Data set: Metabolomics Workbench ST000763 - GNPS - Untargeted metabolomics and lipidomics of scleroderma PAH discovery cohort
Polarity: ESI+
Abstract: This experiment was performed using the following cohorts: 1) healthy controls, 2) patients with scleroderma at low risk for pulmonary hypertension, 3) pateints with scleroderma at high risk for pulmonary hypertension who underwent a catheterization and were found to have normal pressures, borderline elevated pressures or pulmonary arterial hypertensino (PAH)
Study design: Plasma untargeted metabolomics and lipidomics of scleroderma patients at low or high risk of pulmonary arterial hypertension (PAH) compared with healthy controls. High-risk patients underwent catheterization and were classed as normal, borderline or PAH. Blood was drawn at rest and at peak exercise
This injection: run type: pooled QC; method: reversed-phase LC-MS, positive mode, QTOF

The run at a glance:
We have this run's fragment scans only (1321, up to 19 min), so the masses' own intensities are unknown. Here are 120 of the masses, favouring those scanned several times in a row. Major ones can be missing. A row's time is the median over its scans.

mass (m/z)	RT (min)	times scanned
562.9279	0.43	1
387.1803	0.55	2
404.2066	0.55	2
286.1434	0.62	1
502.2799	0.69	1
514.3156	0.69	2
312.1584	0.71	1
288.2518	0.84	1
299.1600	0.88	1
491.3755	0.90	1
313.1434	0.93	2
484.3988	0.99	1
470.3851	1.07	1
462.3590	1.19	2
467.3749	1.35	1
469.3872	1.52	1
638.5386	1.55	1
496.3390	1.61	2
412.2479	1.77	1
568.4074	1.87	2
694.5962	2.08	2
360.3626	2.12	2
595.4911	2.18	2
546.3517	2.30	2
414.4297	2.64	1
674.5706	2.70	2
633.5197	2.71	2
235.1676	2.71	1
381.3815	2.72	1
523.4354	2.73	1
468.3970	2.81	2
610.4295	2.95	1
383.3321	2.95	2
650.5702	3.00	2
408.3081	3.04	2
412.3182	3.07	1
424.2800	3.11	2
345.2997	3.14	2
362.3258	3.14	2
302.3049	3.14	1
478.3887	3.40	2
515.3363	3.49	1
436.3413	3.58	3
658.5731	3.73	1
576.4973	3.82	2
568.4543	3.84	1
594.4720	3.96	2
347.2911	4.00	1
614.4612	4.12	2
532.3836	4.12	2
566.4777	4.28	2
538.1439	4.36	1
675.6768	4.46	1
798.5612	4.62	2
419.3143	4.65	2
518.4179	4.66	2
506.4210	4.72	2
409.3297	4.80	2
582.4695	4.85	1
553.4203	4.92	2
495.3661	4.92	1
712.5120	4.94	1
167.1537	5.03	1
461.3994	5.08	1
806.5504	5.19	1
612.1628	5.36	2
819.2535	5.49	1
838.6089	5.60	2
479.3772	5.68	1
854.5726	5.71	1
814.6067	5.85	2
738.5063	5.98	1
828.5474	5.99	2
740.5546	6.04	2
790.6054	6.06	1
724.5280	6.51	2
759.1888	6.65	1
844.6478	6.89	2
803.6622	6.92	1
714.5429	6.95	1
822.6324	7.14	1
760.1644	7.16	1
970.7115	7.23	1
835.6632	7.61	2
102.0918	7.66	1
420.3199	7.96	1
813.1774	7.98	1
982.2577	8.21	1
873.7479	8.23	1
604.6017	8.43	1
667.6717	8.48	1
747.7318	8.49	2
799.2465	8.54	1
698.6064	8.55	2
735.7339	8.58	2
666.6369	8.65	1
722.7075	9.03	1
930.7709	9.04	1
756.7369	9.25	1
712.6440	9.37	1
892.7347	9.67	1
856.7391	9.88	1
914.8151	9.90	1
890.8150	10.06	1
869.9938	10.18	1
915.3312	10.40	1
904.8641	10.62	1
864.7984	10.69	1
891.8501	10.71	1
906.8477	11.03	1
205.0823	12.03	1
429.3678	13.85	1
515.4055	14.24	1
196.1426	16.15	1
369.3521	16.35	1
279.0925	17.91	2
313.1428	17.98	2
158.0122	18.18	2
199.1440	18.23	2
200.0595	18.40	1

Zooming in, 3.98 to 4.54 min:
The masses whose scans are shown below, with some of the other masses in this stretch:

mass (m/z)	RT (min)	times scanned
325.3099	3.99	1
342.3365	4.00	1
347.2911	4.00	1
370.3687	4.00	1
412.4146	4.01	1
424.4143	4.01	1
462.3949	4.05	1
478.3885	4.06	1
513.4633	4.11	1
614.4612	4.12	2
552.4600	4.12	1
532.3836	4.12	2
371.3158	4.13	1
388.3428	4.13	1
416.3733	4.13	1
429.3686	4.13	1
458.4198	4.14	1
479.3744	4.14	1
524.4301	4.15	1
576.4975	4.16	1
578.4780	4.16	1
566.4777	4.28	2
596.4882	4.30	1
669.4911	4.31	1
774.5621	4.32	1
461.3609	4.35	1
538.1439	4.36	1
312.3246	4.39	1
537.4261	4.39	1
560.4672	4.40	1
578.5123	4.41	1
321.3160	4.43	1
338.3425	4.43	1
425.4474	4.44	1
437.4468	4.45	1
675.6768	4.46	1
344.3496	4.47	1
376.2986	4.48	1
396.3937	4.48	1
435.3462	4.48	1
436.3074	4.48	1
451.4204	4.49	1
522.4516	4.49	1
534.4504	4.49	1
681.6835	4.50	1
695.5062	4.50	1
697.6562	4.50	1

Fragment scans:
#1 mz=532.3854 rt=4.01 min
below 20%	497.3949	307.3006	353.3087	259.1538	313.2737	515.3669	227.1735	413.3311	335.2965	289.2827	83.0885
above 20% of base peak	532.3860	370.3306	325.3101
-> No confident match or formula.

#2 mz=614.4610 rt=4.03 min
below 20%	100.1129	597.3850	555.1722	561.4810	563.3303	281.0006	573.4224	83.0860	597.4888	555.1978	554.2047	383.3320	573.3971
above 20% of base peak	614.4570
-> Fragments with one fitting formula: 100.1129 C6H14N+, 83.0860 C6H11+.

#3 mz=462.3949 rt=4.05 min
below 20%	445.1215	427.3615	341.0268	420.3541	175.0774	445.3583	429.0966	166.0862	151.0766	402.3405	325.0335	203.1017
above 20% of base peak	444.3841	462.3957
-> Precursor loses H2O + NH3 to 427.3615. Tentative formulas, best first: C29H52NO3+ 0.88. If right, neutral C29H51NO3, [M+H]+. If C29H52NO3+: assigned product ions: 444.3841 C29H50NO2+, 166.0862 C9H12NO2+, 151.0766 C9H11O2+.

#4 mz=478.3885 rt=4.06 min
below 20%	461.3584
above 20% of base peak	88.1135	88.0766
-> Composition C29H52NO4+; not identified further. This scan alone may not settle the call.

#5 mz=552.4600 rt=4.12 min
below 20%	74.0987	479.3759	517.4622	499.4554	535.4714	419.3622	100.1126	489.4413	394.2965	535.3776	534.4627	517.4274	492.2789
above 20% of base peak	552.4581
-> Precursor loses H2O + NH3 to 517.4274. Fragments with one fitting formula: 100.1126 C6H14N+.

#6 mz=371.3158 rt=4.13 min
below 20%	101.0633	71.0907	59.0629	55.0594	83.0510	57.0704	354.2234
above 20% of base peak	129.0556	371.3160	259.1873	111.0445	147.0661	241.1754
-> Composition C22H43O4+; not identified further. This scan alone may not settle the call.
Fragment ions: 57.0704: C4H9+; 111.0445: C6H7O2+; 129.0556: C6H9O3+; 147.0661: C6H11O4+; 371.3160: precursor

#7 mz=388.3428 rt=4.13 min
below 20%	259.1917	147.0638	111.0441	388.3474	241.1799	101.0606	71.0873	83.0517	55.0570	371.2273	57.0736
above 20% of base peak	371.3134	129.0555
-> Best ion formula, uncertain: C22H46NO4+. This ion alone may not settle the call.

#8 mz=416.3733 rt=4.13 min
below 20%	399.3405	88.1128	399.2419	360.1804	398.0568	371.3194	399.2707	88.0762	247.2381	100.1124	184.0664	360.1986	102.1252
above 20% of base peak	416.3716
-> Fragments with one fitting formula: 100.1124 C6H14N+, 88.1128 C5H14N+, 88.0762 C4H10NO+.

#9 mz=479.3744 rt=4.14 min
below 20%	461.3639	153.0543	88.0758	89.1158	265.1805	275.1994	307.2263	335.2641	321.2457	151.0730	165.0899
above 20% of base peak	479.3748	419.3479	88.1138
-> Best ion formula, uncertain: C29H51O5+. Possibly formed in the source.

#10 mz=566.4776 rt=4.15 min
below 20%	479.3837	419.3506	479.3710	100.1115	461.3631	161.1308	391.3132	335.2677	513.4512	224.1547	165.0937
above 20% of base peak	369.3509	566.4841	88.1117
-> Fragments with one fitting formula: 100.1115 C6H14N+, 88.1117 C5H14N+.

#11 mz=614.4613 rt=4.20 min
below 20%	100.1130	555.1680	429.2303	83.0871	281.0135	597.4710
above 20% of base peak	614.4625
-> Fragments with one fitting formula: 100.1130 C6H14N+. Tentative formulas, best first: C34H64NO8+ 0.21.

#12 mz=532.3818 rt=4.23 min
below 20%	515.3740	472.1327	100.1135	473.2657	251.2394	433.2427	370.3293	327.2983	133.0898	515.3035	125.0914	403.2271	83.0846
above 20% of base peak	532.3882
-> Precursor loses C6H10O5 to 370.3293.

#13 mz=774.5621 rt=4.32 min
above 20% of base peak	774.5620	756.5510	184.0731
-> Best ion formula, uncertain: C42H81NO9P+. This scan alone may not settle the call.

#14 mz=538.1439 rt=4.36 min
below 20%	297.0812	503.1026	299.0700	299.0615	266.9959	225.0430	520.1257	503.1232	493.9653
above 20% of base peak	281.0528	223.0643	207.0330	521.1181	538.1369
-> Reads as siloxane background ion.

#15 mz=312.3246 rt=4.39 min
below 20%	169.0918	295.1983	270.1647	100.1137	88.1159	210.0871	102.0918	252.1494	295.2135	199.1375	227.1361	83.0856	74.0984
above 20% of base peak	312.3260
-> Best ion formula, uncertain: C20H42NO+. Possibly formed in the source.

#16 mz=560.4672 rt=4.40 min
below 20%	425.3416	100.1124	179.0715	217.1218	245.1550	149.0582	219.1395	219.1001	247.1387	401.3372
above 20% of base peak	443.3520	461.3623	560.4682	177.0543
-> Tentative formulas, best first: C35H62NO4+ 0.81. If C35H62NO4+: fragments: 461.3623 C29H49O4+, 443.3520 C29H47O3+, 217.1218 C14H17O2+, 179.0715 C10H11O3+, 177.0543 C10H9O3+.

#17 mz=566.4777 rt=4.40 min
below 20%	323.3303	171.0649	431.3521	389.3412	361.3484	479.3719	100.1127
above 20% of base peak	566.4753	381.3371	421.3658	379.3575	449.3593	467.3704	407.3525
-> Fragments with one fitting formula: 100.1127 C6H14N+.

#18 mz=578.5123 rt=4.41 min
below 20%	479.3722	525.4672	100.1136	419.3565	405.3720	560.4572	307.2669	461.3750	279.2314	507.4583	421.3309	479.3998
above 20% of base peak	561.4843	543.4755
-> Composition C36H68NO4+; not identified further. This scan alone may not settle the call.

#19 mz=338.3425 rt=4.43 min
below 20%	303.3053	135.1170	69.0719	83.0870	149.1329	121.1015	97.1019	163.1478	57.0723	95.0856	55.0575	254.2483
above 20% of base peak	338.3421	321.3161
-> Composition C22H44NO+; not identified further. Class: Fatty Acyls.
Fragment ions: 95.0856: C7H11+; 97.1019: C7H13+; 121.1015: C9H13+; 135.1170: C10H15+; 149.1329: C11H17+; 163.1478: C12H19+; 254.2483: C16H32NO+; 303.3053: C22H39+; 321.3161: C22H41O+; 338.3421: precursor

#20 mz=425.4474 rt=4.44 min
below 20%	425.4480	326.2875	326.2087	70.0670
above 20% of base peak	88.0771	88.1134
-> Best ion formula, uncertain: C27H57N2O+. This scan alone may not settle the call.

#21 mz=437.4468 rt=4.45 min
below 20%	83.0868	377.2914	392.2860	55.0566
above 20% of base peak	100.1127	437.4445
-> Fragments with one fitting formula: 100.1127 C6H14N+. Tentative formulas, best first: C28H57N2O+ 0.33.

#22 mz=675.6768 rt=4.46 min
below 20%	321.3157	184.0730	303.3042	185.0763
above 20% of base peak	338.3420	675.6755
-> Composition C44H87N2O2+; not identified further. Class: Fatty Acyls.
Fragment ions: 303.3042: C22H39+; 321.3157: C22H41O+; 338.3420: C22H44NO+; 675.6755: precursor

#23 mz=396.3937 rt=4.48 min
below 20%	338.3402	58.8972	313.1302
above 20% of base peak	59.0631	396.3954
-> Best ion formula, uncertain: C24H50N3O+. This ion alone may not settle the call. Some main peaks are unassigned, so the spectrum may be mixed.

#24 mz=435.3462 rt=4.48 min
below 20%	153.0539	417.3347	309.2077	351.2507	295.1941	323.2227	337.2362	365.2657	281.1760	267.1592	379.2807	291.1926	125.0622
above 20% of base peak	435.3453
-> Best ion formula, uncertain: C27H47O4+. This scan alone may not settle the call.

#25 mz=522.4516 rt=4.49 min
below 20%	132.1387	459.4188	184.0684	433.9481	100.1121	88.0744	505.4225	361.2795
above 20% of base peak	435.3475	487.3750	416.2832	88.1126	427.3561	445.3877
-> Fragments with one fitting formula: 132.1387 C7H18NO+, 100.1121 C6H14N+, 88.1126 C5H14N+.

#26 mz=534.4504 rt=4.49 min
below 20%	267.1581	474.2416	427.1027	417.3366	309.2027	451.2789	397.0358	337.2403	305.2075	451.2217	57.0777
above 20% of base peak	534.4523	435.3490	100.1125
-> Fragments with one fitting formula: 100.1125 C6H14N+. Tentative formulas, best first: C33H60NO4+ 0.37.

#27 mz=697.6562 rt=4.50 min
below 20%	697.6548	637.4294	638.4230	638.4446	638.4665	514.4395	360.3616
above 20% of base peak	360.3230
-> Best ion formula, uncertain: C44H86N2NaO2+.
Fragment ions: 360.3230: C22H43NNaO+; 697.6548: precursor

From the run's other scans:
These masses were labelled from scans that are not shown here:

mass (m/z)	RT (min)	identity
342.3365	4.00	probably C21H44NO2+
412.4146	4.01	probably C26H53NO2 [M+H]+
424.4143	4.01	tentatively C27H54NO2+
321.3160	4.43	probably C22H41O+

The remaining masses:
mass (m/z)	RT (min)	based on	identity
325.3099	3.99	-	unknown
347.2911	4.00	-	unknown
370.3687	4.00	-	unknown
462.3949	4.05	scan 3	unknown
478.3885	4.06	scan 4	probably C29H52NO4+
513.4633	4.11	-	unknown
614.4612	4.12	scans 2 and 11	unknown
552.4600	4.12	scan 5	unknown
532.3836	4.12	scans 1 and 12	unknown
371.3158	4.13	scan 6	probably C22H43O4+
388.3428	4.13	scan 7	tentatively C22H46NO4+
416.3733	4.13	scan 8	unknown
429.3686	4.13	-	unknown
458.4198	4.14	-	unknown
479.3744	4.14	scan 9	tentatively C29H51O5+
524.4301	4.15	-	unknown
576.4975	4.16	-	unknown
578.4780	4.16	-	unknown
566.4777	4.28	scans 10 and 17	unknown
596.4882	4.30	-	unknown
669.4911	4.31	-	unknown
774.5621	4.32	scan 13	tentatively C42H81NO9P+
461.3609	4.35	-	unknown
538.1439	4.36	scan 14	probably a siloxane background ion
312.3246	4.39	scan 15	tentatively C20H42NO+
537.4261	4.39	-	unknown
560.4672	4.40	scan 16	unknown
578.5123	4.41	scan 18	probably C36H68NO4+
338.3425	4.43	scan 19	C22H44NO+
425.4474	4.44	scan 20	tentatively C27H57N2O+
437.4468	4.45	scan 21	unknown
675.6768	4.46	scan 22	C44H87N2O2+
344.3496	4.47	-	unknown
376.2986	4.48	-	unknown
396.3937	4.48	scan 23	tentatively C24H50N3O+ (the spectrum may be mixed)
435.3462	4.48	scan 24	tentatively C27H47O4+
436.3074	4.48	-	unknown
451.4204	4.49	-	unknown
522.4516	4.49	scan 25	unknown
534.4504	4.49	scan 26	unknown
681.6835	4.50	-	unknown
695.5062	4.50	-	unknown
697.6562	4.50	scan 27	tentatively C44H86N2NaO2+